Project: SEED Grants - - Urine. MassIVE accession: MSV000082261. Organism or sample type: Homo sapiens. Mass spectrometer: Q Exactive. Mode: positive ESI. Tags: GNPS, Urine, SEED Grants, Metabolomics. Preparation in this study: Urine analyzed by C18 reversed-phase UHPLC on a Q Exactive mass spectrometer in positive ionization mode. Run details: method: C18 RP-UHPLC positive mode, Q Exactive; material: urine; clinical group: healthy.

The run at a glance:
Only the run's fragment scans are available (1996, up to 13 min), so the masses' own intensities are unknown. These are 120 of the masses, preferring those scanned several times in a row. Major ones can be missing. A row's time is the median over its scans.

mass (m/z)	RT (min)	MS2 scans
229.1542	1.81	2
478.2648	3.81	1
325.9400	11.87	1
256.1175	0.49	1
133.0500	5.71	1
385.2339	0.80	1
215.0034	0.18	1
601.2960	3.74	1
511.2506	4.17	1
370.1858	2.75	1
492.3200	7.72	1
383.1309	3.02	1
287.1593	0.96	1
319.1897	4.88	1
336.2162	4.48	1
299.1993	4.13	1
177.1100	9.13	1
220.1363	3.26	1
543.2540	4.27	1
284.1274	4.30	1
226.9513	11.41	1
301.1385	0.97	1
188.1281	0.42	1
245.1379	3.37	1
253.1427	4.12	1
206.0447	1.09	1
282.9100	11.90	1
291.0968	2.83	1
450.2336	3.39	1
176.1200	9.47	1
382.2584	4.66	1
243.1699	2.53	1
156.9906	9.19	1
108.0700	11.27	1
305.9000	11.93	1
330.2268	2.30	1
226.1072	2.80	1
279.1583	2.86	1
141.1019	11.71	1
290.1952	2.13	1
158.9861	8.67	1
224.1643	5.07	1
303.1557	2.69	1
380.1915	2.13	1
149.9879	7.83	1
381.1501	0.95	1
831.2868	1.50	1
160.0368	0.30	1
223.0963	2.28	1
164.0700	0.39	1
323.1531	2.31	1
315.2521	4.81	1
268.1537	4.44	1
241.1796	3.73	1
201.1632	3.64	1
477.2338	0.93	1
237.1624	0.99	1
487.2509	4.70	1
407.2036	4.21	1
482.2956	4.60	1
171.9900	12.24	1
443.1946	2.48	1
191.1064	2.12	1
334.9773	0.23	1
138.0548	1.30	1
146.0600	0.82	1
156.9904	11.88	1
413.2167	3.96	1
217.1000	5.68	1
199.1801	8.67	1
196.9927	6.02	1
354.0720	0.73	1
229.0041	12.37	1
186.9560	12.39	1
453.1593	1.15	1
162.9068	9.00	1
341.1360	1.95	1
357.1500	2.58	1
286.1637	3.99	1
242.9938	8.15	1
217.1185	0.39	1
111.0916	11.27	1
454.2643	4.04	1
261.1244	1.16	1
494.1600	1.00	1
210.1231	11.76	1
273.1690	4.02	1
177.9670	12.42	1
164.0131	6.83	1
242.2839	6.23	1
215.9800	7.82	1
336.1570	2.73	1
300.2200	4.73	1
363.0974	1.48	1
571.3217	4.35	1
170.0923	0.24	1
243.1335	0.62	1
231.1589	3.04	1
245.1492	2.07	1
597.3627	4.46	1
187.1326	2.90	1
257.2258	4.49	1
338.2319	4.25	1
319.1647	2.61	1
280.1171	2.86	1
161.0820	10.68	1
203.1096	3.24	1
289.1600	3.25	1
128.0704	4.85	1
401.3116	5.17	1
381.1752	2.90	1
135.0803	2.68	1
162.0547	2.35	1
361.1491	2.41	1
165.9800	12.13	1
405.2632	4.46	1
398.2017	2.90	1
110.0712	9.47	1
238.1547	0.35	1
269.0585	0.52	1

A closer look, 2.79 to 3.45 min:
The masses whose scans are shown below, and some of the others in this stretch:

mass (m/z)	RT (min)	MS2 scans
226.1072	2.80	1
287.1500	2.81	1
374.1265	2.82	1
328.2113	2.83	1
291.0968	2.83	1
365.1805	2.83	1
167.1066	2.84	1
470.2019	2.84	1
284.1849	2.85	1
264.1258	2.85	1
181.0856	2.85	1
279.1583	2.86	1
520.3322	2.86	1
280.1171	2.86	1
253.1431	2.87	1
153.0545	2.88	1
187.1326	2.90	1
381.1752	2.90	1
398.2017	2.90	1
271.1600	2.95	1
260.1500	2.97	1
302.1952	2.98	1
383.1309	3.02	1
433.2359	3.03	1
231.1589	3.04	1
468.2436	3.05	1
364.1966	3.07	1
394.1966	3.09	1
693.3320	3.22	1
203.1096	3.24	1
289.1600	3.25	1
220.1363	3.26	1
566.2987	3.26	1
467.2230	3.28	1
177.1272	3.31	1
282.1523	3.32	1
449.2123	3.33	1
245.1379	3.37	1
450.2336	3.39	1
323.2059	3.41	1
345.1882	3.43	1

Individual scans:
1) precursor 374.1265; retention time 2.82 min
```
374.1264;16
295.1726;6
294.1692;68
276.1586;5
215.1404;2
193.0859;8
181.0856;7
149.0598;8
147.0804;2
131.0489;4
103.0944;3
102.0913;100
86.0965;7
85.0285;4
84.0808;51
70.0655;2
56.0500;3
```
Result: Ion C16H24NO7S+, likely [M+H]+ of C16H23NO7S; structure open. Confidence 0.94.
Possible structures for C16H23NO7S [M+H]+ (probability):
O=C(CCCCc1ccc(O)c(OS(=O)(=O)O)c1)N1CCC(O)CC1: 0.46
O=C(CCCCc1ccc(O)c(OS(=O)(=O)O)c1)N1CCCC(O)C1 (in silico): 0.03
not listed: 0.51
Peak formulas, by exact mass:
84.0808 C5H10N+
85.0285 C4H5O2+
86.0965 C5H12N+
102.0913 C5H12NO+
131.0489 C9H7O+
149.0598 C9H9O2+
181.0856 C10H13O3+
193.0859 C11H13O3+
276.1586 C16H22NO3+ loss of H2O4S
294.1692 C16H24NO4+ loss of SO3
374.1264 C16H24NO7S+ (precursor)

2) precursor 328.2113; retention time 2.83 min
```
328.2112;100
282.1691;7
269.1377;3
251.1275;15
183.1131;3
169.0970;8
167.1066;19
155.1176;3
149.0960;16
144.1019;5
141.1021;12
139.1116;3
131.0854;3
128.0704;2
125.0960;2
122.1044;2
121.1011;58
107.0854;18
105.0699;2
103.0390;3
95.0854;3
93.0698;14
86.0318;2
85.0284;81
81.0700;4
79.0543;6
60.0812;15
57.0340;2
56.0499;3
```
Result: Fragments are those of a acylcarnitine. Mass fits CAR 10:2;O, C17H29NO5, as [M+H]+.
Peak formulas, by exact mass:
60.0812 C3H10N+
79.0543 C6H7+
81.0700 C6H9+
85.0284 C4H5O2+
93.0698 C7H9+
107.0854 C8H11+
121.1011 C9H13+
144.1019 C7H14NO2+
149.0960 C10H13O+
167.1066 C10H15O2+
251.1275 C14H19O4+
282.1691 C15H24NO4+ loss of C2H6O
328.2112 C17H30NO5+ (precursor)

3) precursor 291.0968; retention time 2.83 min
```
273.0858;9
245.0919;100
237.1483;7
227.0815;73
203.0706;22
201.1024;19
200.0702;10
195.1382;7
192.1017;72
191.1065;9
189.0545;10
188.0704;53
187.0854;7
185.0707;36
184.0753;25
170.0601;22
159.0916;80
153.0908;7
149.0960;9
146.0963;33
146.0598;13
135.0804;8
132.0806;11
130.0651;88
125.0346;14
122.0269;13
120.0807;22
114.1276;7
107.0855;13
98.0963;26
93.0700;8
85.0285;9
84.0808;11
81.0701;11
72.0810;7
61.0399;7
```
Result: [M+H]+ of C14H14N2O5; probably Malonyltryptophan, O=C(O)CC(=O)NC(Cc1c[nH]c2ccccc12)C(=O)O or a near isomer. Confidence 0.76.
Possible structures for C14H14N2O5 [M+H]+ (probability):
Malonyltryptophan, O=C(O)CC(=O)NC(Cc1c[nH]c2ccccc12)C(=O)O: 0.25
not listed: 0.75
Peak formulas, by exact mass:
72.0810 C4H10N+
81.0701 C6H9+
84.0808 C5H10N+
85.0285 C4H5O2+
93.0700 C7H9+
107.0855 C8H11+
120.0807 C8H10N+
125.0346 C5H5N2O2+
130.0651 C9H8N+
132.0806 C9H10N+
135.0804 C9H11O+
146.0598 C9H8NO+
146.0963 C10H12N+
149.0960 C10H13O+
159.0916 C10H11N2+
170.0601 C11H8NO+
184.0753 C12H10NO+
185.0707 C11H9N2O+
188.0704 C11H10NO2+
189.0545 C11H9O3+
191.1065 C12H15O2+ loss of C2N2O3
192.1017 C11H14NO2+ loss of C3HNO3
200.0702 C12H10NO2+ loss of C2H5NO3
201.1024 C12H13N2O+ loss of C2H2O4
203.0706 C12H11O3+ loss of C2H4N2O2
227.0815 C13H11N2O2+ loss of CH2O2 + H2O
245.0919 C13H13N2O3+ loss of CH2O2
273.0858 C14H13N2O4+ loss of H2O

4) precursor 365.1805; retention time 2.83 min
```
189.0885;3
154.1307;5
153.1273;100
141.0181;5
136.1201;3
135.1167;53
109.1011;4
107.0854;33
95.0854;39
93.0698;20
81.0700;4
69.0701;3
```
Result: Ion C16H29O9+, likely [M+H]+ of C16H28O9; structure open. Confidence 0.90.
Peak formulas, by exact mass:
81.0700 C6H9+
93.0698 C7H9+
95.0854 C7H11+
107.0854 C8H11+
109.1011 C8H13+
135.1167 C10H15+
141.0181 C6H5O4+
153.1273 C10H17O+

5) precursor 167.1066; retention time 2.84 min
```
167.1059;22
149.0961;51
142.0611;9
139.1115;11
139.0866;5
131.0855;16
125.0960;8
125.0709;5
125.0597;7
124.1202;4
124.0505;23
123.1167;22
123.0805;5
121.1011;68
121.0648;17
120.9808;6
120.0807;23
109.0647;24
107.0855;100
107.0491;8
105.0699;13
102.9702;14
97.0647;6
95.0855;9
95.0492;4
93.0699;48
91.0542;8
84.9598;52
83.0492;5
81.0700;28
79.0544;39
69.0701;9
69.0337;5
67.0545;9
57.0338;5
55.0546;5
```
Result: Losses from the precursor: H2O to 149.0961, CO2 to 123.1167, CH2O2 to 121.1011, C2H4O2 to 107.0855. Small ions: 149.0961 C10H13O+, 125.0960 C8H13O+, 125.0597 C7H9O2+, 124.0505 C5H6N3O+, 123.1167 C9H15+, 121.1011 C9H13+, 121.0648 C8H9O+, 120.0807 C8H10N+, 109.0647 C7H9O+, 107.0855 C8H11+, 107.0491 C7H7O+, 105.0699 C8H9+, 97.0647 C6H9O+, 95.0855 C7H11+, 93.0699 C7H9+, 91.0542 C7H7+, 83.0492 C5H7O+, 81.0700 C6H9+, 79.0544 C6H7+, 69.0701 C5H9+, 69.0337 C4H5O+, 67.0545 C5H7+, 57.0338 C3H5O+. No formula scored well. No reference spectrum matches.

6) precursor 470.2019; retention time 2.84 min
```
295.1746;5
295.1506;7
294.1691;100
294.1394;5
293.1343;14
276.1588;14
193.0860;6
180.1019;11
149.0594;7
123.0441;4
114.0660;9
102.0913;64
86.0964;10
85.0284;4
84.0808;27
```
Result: Best ion formula, uncertain: C22H32NO10+. Confidence 0.66.
Peak formulas, by exact mass:
84.0808 C5H10N+
86.0964 C5H12N+
102.0913 C5H12NO+
123.0441 C7H7O2+
149.0594 C9H9O2+
180.1019 C10H14NO2+
193.0860 C11H13O3+
276.1588 C16H22NO3+
294.1691 C16H24NO4+

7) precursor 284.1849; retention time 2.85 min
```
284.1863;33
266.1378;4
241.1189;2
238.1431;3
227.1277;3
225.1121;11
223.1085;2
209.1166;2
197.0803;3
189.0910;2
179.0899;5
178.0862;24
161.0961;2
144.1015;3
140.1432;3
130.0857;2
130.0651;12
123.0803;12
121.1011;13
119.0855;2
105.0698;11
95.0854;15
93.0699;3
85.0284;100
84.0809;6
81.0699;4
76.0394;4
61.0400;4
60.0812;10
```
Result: Fragments are those of a acylcarnitine. Mass fits CAR 8:2, C15H25NO4, as [M+H]+. The chain is known only by its carbons and double bonds.
Peak formulas, by exact mass:
60.0812 C3H10N+
76.0394 C2H6NO2+
81.0699 C6H9+
84.0809 C5H10N+
85.0284 C4H5O2+
95.0854 C7H11+
105.0698 C8H9+
121.1011 C9H13+
123.0803 C8H11O+
130.0651 C9H8N+
225.1121 C12H17O4+ loss of C3H9N
284.1863 C15H26NO4+ (precursor)

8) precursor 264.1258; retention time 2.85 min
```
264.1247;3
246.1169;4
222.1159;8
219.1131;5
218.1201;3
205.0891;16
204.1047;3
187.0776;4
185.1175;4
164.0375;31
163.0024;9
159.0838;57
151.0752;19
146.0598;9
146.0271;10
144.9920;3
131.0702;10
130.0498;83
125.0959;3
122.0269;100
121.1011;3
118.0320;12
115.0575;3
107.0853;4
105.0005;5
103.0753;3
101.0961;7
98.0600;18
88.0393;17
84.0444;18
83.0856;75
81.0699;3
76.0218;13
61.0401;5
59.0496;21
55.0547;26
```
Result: Ion C11H22NO4S+, likely [M+H]+ of C11H21NO4S; structure open. Confidence 0.99. Class: Carboxylic acids and derivatives.
Peak formulas, by exact mass:
55.0547 C4H7+
59.0496 C3H7O+
76.0218 C2H6NS+
83.0856 C6H11+
84.0444 C4H6NO+
88.0393 C3H6NO2+
98.0600 C5H8NO+
101.0961 C6H13O+
105.0005 C3H5O2S+
118.0320 C4H8NOS+
122.0269 C3H8NO2S+
130.0498 C5H8NO3+
131.0702 C6H11O3+
146.0271 C5H8NO2S+
146.0598 C9H8NO+
151.0752 C9H11O2+
159.0838 C8H15OS+
164.0375 C5H10NO3S+
205.0891 C9H17O3S+ loss of C2H5NO
222.1159 C9H20NO3S+ loss of C2H2O
246.1169 C11H20NO3S+ loss of H2O
264.1247 C11H22NO4S+ (precursor)

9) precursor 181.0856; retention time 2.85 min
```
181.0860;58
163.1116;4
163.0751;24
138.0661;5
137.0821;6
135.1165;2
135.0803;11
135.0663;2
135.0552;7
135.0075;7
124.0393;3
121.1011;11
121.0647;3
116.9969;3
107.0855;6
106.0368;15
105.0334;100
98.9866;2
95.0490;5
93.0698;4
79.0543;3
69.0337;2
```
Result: Ion C10H13O3+, likely [M+H]+ of C10H12O3; structure open. Confidence 0.93.
Peak formulas, by exact mass:
93.0698 C7H9+ loss of C3H4O3
95.0490 C6H7O+ loss of C4H6O2
105.0334 C7H5O+ loss of C3H8O2
107.0855 C8H11+ loss of C2H2O3
135.0803 C9H11O+ loss of CH2O2
163.0751 C10H11O2+ loss of H2O
181.0860 C10H13O3+ (precursor)

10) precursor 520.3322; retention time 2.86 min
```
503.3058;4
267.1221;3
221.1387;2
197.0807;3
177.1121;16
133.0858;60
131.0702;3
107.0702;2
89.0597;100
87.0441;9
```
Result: [M+NH4]+ of undecaethylene glycol (C22H46O12); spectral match. OCCOCCOCCOCCOCCOCCOCCOCCOCCOCCOCCO.
Peak formulas, by exact mass:
87.0441 C4H7O2+
89.0597 C4H9O2+ from *CCOCCO
131.0702 C6H11O3+
133.0858 C6H13O3+ from *CCOCCOCCO
177.1121 C8H17O4+ from *CCOCCOCCOCCO
221.1387 C10H21O5+ from *CCOCCOCCOCCOCCO
503.3058 C22H47O12+ loss of NH3

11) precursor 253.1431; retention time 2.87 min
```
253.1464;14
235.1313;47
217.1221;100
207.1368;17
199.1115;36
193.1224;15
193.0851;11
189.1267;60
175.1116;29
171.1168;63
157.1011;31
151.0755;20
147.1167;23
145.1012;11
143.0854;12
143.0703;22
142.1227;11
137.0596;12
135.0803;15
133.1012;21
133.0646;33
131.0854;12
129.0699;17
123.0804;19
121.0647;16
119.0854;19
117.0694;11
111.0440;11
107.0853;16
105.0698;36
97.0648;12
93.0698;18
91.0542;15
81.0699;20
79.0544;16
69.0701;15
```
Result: Composition C14H21O4+; not identified further. Confidence 1.00.
Peak formulas, by exact mass:
69.0701 C5H9+
79.0544 C6H7+
81.0699 C6H9+
91.0542 C7H7+
93.0698 C7H9+
97.0648 C6H9O+
105.0698 C8H9+
107.0853 C8H11+
111.0440 C6H7O2+
117.0694 C9H9+
119.0854 C9H11+
121.0647 C8H9O+
123.0804 C8H11O+
129.0699 C10H9+
131.0854 C10H11+
133.0646 C9H9O+
133.1012 C10H13+
135.0803 C9H11O+
137.0596 C8H9O2+
143.0703 C7H11O3+
143.0854 C11H11+
145.1012 C11H13+
147.1167 C11H15+
151.0755 C9H11O2+
157.1011 C12H13+
171.1168 C13H15+
175.1116 C12H15O+ loss of C2H6O3
189.1267 C13H17O+ loss of CH2O2 + H2O
193.0851 C11H13O3+ loss of C3H8O
193.1224 C12H17O2+ loss of C2H4O2
199.1115 C14H15O+ loss of 3 H2O
207.1368 C13H19O2+ loss of CH2O2
217.1221 C14H17O2+ loss of 2 H2O

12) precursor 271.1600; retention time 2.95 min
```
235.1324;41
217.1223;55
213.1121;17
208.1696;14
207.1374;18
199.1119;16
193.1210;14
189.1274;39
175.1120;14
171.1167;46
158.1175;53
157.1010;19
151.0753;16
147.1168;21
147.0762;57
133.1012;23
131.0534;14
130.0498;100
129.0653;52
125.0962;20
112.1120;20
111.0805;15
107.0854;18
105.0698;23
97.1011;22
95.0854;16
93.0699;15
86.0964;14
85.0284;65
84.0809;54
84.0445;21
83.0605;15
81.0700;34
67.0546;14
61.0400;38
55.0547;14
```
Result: Small ions: 112.1120 C7H14N+, 86.0964 C5H12N+, 84.0809 C5H10N+, 84.0445 C4H6NO+, 83.0605 C4H7N2+, 67.0546 C5H7+, 55.0547 C4H7+. No formula scored well. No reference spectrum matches.

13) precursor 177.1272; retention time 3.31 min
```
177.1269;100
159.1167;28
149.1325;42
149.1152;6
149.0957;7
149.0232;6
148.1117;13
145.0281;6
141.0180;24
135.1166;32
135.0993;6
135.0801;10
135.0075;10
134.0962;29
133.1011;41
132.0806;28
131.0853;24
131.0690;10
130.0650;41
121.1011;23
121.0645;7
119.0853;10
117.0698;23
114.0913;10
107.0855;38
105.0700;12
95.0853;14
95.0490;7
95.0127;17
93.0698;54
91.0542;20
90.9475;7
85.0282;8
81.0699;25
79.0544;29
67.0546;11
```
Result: Composition C12H17O+; not identified further. Confidence 1.00.
Peak formulas, by exact mass:
67.0546 C5H7+
79.0544 C6H7+ loss of C6H10O
81.0699 C6H9+ loss of C6H8O
91.0542 C7H7+ loss of C5H10O
93.0698 C7H9+ loss of C5H8O
95.0490 C6H7O+ loss of C6H10
95.0853 C7H11+ loss of C5H6O
105.0700 C8H9+ loss of C4H8O
107.0855 C8H11+ loss of C4H6O
117.0698 C9H9+ loss of C3H8O
119.0853 C9H11+ loss of C3H6O
121.0645 C8H9O+ loss of C4H8
121.1011 C9H13+ loss of C3H4O
131.0853 C10H11+ loss of C2H6O
133.1011 C10H13+ loss of C2H4O
135.0801 C9H11O+ loss of C3H6
135.1166 C10H15+ loss of C2H2O
149.0957 C10H13O+ loss of C2H4
149.1325 C11H17+ loss of CO
159.1167 C12H15+ loss of H2O
177.1269 C12H17O+ (precursor)

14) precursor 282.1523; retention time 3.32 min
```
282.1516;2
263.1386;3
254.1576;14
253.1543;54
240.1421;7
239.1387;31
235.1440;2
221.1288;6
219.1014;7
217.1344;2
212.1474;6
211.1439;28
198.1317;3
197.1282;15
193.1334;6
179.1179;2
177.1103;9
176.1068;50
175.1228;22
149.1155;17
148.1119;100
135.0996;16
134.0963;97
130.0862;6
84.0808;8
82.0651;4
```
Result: Best ion formula, uncertain: C14H21N2O4+. The selected precursor is its M+1 isotope peak. Confidence 0.70.

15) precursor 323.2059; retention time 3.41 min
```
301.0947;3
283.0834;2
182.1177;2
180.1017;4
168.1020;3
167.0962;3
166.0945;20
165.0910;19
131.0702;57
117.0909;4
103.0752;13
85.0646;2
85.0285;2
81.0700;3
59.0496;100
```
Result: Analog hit: PPG (5) | CC(O)COC(C)COC(C)COC(C)COC(C)CO | [M+H]+ | delta +13.9793 | +O -H2. (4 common, 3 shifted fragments) Likely C15H30O7, observed as [M+H]+. The scaffold is a hypothesis.
Peak formulas, by exact mass:
59.0496 C3H7O+
117.0909 C6H13O2+
131.0702 C6H11O3+

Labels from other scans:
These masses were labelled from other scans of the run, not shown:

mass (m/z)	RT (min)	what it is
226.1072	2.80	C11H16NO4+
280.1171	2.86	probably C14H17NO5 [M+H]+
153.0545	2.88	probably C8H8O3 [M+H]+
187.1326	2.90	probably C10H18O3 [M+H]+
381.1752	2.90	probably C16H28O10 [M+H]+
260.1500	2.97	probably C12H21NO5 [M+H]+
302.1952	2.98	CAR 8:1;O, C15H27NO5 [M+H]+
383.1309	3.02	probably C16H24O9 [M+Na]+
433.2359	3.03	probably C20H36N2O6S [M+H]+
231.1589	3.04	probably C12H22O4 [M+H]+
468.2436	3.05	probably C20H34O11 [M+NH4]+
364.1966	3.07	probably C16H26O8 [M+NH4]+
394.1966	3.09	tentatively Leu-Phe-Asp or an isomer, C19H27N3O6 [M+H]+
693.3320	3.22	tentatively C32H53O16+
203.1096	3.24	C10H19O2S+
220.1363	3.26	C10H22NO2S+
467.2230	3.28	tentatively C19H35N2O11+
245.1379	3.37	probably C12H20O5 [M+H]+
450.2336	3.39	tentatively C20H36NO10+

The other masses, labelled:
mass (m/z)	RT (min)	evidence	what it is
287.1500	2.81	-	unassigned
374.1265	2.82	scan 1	probably C16H23NO7S [M+H]+
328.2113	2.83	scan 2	CAR 10:2;O, C17H29NO5 [M+H]+
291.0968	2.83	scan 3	likely Malonyltryptophan or an isomer, C14H14N2O5 [M+H]+
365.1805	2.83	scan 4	probably C16H28O9 [M+H]+
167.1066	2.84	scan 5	unassigned
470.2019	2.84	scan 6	tentatively C22H32NO10+
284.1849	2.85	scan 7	CAR 8:2, C15H25NO4 [M+H]+
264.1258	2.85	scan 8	probably C11H21NO4S [M+H]+
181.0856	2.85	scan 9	probably C10H12O3 [M+H]+
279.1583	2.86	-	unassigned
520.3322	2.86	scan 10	putatively undecaethylene glycol, C22H46O12 [M+NH4]+, usually a lab contaminant
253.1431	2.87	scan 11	C14H21O4+
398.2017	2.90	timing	probably [M+NH4]+ of the molecule that gives 381.1752 (C16H28O10)
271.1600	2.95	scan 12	unassigned
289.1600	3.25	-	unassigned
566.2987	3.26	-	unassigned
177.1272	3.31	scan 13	C12H17O+
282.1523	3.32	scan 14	perhaps an isotope peak of C14H21N2O4+
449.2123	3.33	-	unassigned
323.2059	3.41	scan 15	probably C15H30O7 [M+H]+
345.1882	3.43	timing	probably [M+Na]+ of the molecule that gives 323.2059 (C15H30O7)

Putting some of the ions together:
- At 2.90 min, 2 masses probably come from one molecule, C16H28O10: 381.1752 [M+H]+ and 398.2017 [M+NH4]+.
- At 3.41 min, 2 masses probably come from one molecule, C15H30O7: 323.2059 [M+H]+ and 345.1882 [M+Na]+.